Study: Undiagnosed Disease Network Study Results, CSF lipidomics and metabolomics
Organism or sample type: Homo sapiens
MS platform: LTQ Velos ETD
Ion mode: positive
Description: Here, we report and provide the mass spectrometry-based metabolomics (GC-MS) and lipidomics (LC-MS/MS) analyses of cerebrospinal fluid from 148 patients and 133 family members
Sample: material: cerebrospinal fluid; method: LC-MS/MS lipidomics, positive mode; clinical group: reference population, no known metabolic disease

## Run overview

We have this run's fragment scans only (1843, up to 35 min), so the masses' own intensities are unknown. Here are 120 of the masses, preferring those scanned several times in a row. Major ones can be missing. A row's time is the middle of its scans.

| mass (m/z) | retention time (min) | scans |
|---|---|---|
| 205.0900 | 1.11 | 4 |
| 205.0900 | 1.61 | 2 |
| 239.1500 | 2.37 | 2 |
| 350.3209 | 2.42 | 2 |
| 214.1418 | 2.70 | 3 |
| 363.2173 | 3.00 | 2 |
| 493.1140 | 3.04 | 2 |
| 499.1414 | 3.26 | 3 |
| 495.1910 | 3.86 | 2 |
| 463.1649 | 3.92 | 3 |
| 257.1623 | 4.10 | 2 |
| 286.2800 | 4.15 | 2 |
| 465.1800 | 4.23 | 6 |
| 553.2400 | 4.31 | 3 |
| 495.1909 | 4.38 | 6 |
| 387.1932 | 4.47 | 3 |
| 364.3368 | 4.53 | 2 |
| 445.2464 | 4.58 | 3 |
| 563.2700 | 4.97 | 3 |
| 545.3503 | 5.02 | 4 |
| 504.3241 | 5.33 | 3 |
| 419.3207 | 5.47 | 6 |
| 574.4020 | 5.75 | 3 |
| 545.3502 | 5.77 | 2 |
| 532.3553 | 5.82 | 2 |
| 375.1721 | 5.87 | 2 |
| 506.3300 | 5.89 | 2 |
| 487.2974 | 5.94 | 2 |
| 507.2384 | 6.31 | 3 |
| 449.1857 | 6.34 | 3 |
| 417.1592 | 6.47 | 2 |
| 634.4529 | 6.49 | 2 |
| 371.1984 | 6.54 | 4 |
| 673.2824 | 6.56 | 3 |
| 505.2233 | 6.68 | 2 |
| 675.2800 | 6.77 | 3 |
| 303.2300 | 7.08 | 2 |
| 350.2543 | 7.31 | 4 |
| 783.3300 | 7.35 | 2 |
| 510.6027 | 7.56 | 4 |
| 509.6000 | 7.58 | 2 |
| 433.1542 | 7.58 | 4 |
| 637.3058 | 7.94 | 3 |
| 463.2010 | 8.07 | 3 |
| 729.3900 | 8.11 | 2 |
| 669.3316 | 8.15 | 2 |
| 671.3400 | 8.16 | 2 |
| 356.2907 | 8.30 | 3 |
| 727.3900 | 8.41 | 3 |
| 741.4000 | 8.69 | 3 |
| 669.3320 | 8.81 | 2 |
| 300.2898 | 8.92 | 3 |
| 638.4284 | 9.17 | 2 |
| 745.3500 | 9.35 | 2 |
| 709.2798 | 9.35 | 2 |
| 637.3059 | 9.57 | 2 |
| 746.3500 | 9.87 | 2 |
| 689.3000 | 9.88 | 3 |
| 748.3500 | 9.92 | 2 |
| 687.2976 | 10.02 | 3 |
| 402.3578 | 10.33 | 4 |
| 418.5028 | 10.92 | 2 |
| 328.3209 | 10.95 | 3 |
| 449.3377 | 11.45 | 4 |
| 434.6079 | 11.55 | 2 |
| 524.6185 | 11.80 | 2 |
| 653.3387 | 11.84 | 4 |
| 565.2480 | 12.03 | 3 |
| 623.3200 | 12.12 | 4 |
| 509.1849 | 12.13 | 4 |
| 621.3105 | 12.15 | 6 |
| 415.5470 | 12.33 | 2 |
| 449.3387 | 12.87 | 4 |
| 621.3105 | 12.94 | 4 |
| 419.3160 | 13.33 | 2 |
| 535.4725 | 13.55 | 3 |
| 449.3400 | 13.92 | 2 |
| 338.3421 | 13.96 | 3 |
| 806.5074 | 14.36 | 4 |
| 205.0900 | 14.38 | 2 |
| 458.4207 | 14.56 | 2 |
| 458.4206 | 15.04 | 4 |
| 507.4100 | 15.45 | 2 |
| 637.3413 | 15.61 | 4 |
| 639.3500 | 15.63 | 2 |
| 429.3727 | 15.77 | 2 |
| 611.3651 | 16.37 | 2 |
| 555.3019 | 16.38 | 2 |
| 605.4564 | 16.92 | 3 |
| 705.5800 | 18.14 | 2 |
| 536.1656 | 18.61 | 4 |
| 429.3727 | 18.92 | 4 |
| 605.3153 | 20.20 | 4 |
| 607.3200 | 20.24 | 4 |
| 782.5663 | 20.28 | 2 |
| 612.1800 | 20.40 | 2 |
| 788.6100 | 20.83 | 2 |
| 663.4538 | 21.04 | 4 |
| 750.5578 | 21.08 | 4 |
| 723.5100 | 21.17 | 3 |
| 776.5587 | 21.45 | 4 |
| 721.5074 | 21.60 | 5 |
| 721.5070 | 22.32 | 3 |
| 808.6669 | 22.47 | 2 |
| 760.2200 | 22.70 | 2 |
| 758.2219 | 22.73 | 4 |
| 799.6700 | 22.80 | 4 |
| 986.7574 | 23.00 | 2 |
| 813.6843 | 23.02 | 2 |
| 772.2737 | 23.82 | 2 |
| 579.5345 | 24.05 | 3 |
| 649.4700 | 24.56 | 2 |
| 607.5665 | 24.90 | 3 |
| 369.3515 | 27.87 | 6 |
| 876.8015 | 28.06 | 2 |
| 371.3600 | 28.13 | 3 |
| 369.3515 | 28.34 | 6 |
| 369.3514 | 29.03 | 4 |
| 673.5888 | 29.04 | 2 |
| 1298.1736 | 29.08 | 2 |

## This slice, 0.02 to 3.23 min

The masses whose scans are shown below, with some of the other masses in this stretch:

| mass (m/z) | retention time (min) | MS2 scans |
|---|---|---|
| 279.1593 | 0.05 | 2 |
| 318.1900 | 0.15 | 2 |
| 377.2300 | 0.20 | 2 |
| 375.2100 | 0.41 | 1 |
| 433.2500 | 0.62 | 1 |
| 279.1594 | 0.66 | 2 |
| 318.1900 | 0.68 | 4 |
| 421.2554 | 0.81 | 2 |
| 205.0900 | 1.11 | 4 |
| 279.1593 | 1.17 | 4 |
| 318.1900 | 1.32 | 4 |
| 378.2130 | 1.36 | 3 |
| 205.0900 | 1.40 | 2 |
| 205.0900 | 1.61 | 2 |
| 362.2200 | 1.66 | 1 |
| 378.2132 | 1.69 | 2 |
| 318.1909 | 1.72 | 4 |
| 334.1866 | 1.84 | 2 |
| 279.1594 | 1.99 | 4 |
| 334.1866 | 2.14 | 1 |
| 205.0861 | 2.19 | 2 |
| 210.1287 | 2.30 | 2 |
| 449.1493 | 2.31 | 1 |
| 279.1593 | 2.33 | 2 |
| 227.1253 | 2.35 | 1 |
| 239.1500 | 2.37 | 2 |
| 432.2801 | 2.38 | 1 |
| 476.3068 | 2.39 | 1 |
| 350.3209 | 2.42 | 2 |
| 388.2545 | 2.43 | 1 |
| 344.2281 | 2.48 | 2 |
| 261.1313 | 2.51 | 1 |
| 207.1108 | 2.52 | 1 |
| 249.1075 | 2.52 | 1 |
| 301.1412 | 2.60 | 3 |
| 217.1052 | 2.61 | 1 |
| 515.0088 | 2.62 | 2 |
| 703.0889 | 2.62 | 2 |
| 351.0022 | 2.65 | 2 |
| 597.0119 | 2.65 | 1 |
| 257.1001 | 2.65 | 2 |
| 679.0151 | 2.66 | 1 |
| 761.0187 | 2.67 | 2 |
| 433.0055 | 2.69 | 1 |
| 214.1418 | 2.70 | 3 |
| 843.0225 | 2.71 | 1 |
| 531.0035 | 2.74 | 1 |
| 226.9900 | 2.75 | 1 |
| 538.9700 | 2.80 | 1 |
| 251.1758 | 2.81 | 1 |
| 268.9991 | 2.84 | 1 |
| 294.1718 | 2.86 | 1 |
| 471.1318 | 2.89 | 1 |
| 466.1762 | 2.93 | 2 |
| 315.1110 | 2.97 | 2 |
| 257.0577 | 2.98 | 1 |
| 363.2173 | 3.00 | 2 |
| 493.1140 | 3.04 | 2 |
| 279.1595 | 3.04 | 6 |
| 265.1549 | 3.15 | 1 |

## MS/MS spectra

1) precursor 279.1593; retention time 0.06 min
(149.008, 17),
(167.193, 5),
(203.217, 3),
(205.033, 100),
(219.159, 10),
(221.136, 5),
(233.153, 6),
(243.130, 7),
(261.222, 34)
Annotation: The ion is C16H23O4+. This scan alone may not settle the call. Some main peaks are unassigned, so the spectrum may be mixed.

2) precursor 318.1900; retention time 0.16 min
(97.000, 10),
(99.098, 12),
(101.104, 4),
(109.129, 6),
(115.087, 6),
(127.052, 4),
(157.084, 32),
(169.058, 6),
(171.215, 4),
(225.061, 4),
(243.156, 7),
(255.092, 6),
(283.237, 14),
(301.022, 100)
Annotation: The ion is C15H28NO6+. This scan alone may not settle the call. Some main peaks are unassigned, so the spectrum may be mixed.

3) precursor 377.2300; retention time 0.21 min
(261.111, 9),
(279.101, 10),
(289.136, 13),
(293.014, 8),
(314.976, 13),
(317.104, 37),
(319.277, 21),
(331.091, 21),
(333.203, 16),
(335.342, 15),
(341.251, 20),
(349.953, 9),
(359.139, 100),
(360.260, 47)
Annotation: Best ion formula, uncertain: C20H34NaO5+. This scan alone may not settle the call. Some main peaks are unassigned, so the spectrum may be mixed.

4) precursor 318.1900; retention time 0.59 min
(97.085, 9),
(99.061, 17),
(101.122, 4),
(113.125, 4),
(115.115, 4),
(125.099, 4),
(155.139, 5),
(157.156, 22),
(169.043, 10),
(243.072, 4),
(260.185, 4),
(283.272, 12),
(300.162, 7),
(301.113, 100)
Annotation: The ion is C15H28NO6+. This scan alone may not settle the call. Some main peaks are unassigned, so the spectrum may be mixed.

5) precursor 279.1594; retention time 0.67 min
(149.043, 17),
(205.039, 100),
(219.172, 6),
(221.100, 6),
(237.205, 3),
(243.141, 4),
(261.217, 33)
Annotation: The ion is C16H23O4+. This scan alone may not settle the call. Some main peaks are unassigned, so the spectrum may be mixed.

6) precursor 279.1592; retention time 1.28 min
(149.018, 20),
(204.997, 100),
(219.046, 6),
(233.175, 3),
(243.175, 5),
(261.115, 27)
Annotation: The ion is C16H23O4+. This scan alone may not settle the call. Some main peaks are unassigned, so the spectrum may be mixed.

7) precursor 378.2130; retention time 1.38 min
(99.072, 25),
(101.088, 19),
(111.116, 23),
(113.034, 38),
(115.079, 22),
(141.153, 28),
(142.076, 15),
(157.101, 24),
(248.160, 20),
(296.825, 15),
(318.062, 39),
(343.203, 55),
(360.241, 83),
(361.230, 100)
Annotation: Best ion formula, uncertain: C17H32NO8+. This scan alone may not settle the call. Some main peaks are unassigned, so the spectrum may be mixed.

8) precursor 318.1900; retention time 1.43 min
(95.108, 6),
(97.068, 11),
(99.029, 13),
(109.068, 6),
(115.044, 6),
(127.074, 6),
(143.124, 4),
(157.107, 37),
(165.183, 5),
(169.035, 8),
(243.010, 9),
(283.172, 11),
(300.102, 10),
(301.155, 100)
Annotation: The ion is C15H28NO6+. This scan alone may not settle the call. Some main peaks are unassigned, so the spectrum may be mixed.

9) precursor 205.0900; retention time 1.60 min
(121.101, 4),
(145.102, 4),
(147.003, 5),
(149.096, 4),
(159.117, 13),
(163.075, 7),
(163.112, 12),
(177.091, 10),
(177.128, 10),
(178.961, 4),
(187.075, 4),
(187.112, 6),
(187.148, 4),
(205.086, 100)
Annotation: Unassigned.

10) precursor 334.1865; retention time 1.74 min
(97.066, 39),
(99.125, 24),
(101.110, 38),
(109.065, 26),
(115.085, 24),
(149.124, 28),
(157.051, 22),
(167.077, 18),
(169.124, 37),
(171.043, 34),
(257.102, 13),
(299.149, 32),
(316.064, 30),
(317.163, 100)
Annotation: Precursor loses H2O + NH3 to 299.149. Small ions: 97.066 C6H9O+.

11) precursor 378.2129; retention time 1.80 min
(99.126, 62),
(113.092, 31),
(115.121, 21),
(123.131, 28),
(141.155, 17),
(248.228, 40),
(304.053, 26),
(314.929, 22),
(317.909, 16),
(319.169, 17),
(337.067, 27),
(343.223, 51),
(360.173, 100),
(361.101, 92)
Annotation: Best ion formula, uncertain: C18H28N5O4+. This scan alone may not settle the call. Some main peaks are unassigned, so the spectrum may be mixed.

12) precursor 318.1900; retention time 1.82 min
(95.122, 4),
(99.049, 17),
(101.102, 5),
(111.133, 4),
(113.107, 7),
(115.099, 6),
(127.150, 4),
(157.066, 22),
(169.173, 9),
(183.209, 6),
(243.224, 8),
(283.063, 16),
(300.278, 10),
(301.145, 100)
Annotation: The ion is C15H28NO6+. This scan alone may not settle the call. Some main peaks are unassigned, so the spectrum may be mixed.

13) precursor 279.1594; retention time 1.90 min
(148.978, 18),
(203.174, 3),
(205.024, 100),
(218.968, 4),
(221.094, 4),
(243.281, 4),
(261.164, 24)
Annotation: The ion is C16H23O4+. This scan alone may not settle the call. Some main peaks are unassigned, so the spectrum may be mixed.

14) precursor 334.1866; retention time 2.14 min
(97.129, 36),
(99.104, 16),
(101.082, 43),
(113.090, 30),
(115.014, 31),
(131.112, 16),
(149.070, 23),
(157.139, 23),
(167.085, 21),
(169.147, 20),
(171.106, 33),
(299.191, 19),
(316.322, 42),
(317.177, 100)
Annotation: The ion is C15H28NO7+. This scan alone may not settle the call. Some main peaks are unassigned, so the spectrum may be mixed.

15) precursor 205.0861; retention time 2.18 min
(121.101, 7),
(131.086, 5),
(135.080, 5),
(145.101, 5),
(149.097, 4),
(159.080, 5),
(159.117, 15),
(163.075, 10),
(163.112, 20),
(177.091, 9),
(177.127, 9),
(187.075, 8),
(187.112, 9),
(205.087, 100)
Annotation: Best ion formula, uncertain: C12H13O3+.

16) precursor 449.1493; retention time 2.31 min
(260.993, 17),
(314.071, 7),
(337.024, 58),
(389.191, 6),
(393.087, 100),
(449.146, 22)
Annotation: Precursor loses C4H8 to 393.087. Formula candidates: C20H25N4O6S+, score 0.20.

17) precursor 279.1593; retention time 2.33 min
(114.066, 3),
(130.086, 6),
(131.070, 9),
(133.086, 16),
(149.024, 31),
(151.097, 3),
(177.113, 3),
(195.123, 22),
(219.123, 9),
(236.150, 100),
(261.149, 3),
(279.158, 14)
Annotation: Likely formula C16H22O4 ([M+H]+, ion C16H23O4+). Some main peaks are unassigned, so the spectrum may be mixed.

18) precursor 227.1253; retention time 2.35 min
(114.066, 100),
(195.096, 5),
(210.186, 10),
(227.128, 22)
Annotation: Possibly a dimer of the ion at 114.066.

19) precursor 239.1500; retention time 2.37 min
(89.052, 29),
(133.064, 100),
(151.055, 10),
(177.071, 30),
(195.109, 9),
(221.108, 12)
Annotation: The ion is C10H23O6+. This scan alone may not settle the call. Some main peaks are unassigned, so the spectrum may be mixed.

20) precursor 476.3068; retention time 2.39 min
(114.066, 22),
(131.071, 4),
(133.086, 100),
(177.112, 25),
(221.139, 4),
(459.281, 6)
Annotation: [M+NH4]+ of C20H42O11, probably decaethylene glycol, OCCOCCOCCOCCOCCOCCOCCOCCOCCOCCO. Likely class: Organooxygen compounds.
Ranked candidates for C20H42O11 [M+NH4]+: decaethylene glycol, OCCOCCOCCOCCOCCOCCOCCOCCOCCOCCO 0.85; something else 0.15
Annotated peaks: 133.086 = C6H13O3+ (piece *CCOCCOCCO); 177.112 = C8H17O4+ (piece *CCOCCOCCOCCO); 459.281 = C20H43O11+ (loss of NH3)

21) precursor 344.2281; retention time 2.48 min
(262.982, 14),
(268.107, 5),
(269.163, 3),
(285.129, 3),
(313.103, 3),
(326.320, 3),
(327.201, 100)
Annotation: heptaethylene glycol, OCCOCCOCCOCCOCCOCCOCCO; C14H30O8, [M+NH4]+. No standard was run. Likely class: Organooxygen compounds. This scan alone may not settle the call.
Ranked candidates for C14H30O8 [M+NH4]+: heptaethylene glycol, OCCOCCOCCOCCOCCOCCOCCO 0.92; something else 0.08
Annotated peaks: 327.201 = C14H31O8+ (loss of NH3)

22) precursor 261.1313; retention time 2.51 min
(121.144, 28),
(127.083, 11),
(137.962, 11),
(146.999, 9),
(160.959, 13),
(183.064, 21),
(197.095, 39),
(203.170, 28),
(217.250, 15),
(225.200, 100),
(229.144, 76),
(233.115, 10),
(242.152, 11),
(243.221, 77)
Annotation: Best ion formula, uncertain: C10H22NaO6+. Another ion of the same compound would help confirm this.

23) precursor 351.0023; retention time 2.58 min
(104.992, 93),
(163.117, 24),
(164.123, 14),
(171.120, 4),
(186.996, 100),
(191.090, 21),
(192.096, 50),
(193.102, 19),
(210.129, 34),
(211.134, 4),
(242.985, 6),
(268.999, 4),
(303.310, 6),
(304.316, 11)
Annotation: Likely salt cluster ion: C8H12O8Na5+. This scan alone may not settle the call.

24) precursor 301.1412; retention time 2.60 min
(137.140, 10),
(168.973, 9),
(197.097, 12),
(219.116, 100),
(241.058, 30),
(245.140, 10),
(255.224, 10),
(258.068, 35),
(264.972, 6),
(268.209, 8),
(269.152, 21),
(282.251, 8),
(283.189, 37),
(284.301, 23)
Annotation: Best ion formula, uncertain: C16H22NaO4+. This scan alone may not settle the call.

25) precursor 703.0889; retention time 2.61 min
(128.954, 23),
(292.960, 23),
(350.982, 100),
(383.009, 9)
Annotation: Formula candidates: C21H29N4O19P2+, score 0.20.

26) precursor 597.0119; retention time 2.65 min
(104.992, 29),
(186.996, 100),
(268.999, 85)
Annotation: Likely salt cluster ion: C14H21O14Na8+.

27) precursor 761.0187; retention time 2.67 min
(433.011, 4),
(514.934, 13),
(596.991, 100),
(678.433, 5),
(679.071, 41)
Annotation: Likely salt cluster ion: C18H27O18Na10+. This scan alone may not settle the call.

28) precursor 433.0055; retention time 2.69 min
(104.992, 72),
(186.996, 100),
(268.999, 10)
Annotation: Likely salt cluster ion: C10H15O10Na6+.

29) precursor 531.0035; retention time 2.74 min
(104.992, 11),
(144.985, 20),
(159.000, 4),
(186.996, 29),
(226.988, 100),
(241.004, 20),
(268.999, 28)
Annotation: Likely inorganic or metal-containing ion. This scan alone may not settle the call.

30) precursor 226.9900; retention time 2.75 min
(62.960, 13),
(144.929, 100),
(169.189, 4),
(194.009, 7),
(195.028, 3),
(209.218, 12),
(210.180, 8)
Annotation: Likely inorganic or metal-containing ion. This scan alone may not settle the call.

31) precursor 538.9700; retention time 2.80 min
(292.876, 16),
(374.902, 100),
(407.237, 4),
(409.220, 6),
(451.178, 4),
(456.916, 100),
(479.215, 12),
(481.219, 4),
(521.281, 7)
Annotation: Likely inorganic or metal-containing ion. This scan alone may not settle the call.

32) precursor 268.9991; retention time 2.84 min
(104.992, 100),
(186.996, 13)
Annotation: Likely salt cluster ion: C6H9O6Na4+. This scan alone may not settle the call.

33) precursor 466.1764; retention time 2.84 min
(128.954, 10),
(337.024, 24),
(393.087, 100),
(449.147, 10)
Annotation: Formula candidates: C28H24N3O4+, score 0.57; C19H34NO8P2+, score 0.10. Assuming C28H24N3O4+: fragment formulas: 449.147 C28H21N2O4+, 393.087 C24H13N2O4+.

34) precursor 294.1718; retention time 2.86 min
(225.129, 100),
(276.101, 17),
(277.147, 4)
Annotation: Formula candidates: C16H24NO4+, score 0.32; C16H25ClN3+, score 0.17.

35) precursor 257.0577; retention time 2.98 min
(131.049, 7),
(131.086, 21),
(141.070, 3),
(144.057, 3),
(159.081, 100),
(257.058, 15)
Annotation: Precursor loses H3PO4 to 159.081. Formula candidates: C11H14O5P+, score 0.61; C12H14ClO4+, score 0.27; C13H14KO3+, score 0.12. Top candidate: [M+H]+ of C11H13O5P. Assuming C11H14O5P+: fragment formulas: 159.081 C11H11O+, 131.086 C10H11+, 131.049 C9H7O+.

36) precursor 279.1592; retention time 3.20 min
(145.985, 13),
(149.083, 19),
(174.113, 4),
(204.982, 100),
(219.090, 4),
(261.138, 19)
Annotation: The ion is C16H23O4+. This scan alone may not settle the call. Some main peaks are unassigned, so the spectrum may be mixed.

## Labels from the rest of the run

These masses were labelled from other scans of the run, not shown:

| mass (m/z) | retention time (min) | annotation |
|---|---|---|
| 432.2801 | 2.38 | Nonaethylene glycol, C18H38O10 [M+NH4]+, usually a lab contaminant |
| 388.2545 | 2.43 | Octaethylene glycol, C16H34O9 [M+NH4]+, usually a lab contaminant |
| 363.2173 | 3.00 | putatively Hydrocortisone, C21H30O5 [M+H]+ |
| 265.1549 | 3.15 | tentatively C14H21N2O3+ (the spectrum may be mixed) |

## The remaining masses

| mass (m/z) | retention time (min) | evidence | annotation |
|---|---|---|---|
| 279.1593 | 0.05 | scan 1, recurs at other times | probably C16H23O4+ (the spectrum may be mixed) (perhaps background, or a peak's tail) |
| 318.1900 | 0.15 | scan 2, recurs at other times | probably C15H28NO6+ (the spectrum may be mixed) (perhaps background, or a peak's tail) |
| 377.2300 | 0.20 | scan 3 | tentatively C20H34NaO5+ (the spectrum may be mixed) |
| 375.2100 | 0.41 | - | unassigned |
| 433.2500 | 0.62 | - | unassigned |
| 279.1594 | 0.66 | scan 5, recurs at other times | probably C16H23O4+ (the spectrum may be mixed) (perhaps background, or a peak's tail) |
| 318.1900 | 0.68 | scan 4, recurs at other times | probably C15H28NO6+ (the spectrum may be mixed) (perhaps background, or a peak's tail) |
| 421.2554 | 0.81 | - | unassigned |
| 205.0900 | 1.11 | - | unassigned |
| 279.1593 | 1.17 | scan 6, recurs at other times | probably C16H23O4+ (the spectrum may be mixed) (perhaps background, or a peak's tail) |
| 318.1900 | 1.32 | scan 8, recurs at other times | probably C15H28NO6+ (the spectrum may be mixed) (perhaps background, or a peak's tail) |
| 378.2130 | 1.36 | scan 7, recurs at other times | tentatively C17H32NO8+ (the spectrum may be mixed) (perhaps background, or a peak's tail) |
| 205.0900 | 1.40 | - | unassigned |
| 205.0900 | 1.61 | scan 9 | unassigned |
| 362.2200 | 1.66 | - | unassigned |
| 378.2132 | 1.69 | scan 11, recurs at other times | tentatively C18H28N5O4+ (the spectrum may be mixed) (perhaps background, or a peak's tail) |
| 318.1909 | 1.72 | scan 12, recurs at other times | probably C15H28NO6+ (the spectrum may be mixed) (perhaps background, or a peak's tail) |
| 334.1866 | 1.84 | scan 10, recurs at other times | unassigned (perhaps background, or a peak's tail) |
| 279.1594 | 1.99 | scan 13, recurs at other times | probably C16H23O4+ (the spectrum may be mixed) (perhaps background, or a peak's tail) |
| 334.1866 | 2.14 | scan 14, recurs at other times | probably C15H28NO7+ (the spectrum may be mixed) (perhaps background, or a peak's tail) |
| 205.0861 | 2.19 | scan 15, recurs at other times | tentatively C12H13O3+ (perhaps background, or a peak's tail) |
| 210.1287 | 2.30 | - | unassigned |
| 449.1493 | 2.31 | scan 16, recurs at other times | unassigned (perhaps background, or a peak's tail) |
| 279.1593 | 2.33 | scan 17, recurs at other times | probably C16H22O4 [M+H]+ (the spectrum may be mixed) (perhaps background, or a peak's tail) |
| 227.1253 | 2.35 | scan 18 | unassigned |
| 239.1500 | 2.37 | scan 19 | probably C10H23O6+ (the spectrum may be mixed) |
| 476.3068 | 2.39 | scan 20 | likely decaethylene glycol, C20H42O11 [M+NH4]+, usually a lab contaminant |
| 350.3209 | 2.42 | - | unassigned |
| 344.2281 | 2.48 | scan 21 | likely heptaethylene glycol, C14H30O8 [M+NH4]+, usually a lab contaminant |
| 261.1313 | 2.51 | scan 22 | tentatively C10H22NaO6+ |
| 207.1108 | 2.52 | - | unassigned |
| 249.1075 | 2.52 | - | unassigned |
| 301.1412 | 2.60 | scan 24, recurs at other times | tentatively C16H22NaO4+ (perhaps background, or a peak's tail) |
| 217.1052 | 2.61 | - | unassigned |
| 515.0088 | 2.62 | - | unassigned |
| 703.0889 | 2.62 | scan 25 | unassigned |
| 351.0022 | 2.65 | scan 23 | probably a salt cluster ion |
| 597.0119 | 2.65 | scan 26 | probably a salt cluster ion |
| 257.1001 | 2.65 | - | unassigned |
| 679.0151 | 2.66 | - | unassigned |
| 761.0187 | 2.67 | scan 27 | probably a salt cluster ion |
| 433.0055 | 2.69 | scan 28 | probably a salt cluster ion |
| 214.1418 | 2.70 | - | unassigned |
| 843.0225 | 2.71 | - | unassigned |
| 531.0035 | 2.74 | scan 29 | probably an inorganic or metal-containing ion |
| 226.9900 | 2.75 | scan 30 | probably an inorganic or metal-containing ion |
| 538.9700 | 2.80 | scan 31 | probably an inorganic or metal-containing ion |
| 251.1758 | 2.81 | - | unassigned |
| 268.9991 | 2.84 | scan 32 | probably a salt cluster ion |
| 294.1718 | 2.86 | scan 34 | unassigned |
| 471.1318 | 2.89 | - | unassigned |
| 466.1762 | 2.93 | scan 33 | unassigned |
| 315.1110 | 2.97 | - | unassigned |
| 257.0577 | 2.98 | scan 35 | unassigned |
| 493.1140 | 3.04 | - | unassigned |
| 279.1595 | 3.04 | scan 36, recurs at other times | probably C16H23O4+ (the spectrum may be mixed) (perhaps background, or a peak's tail) |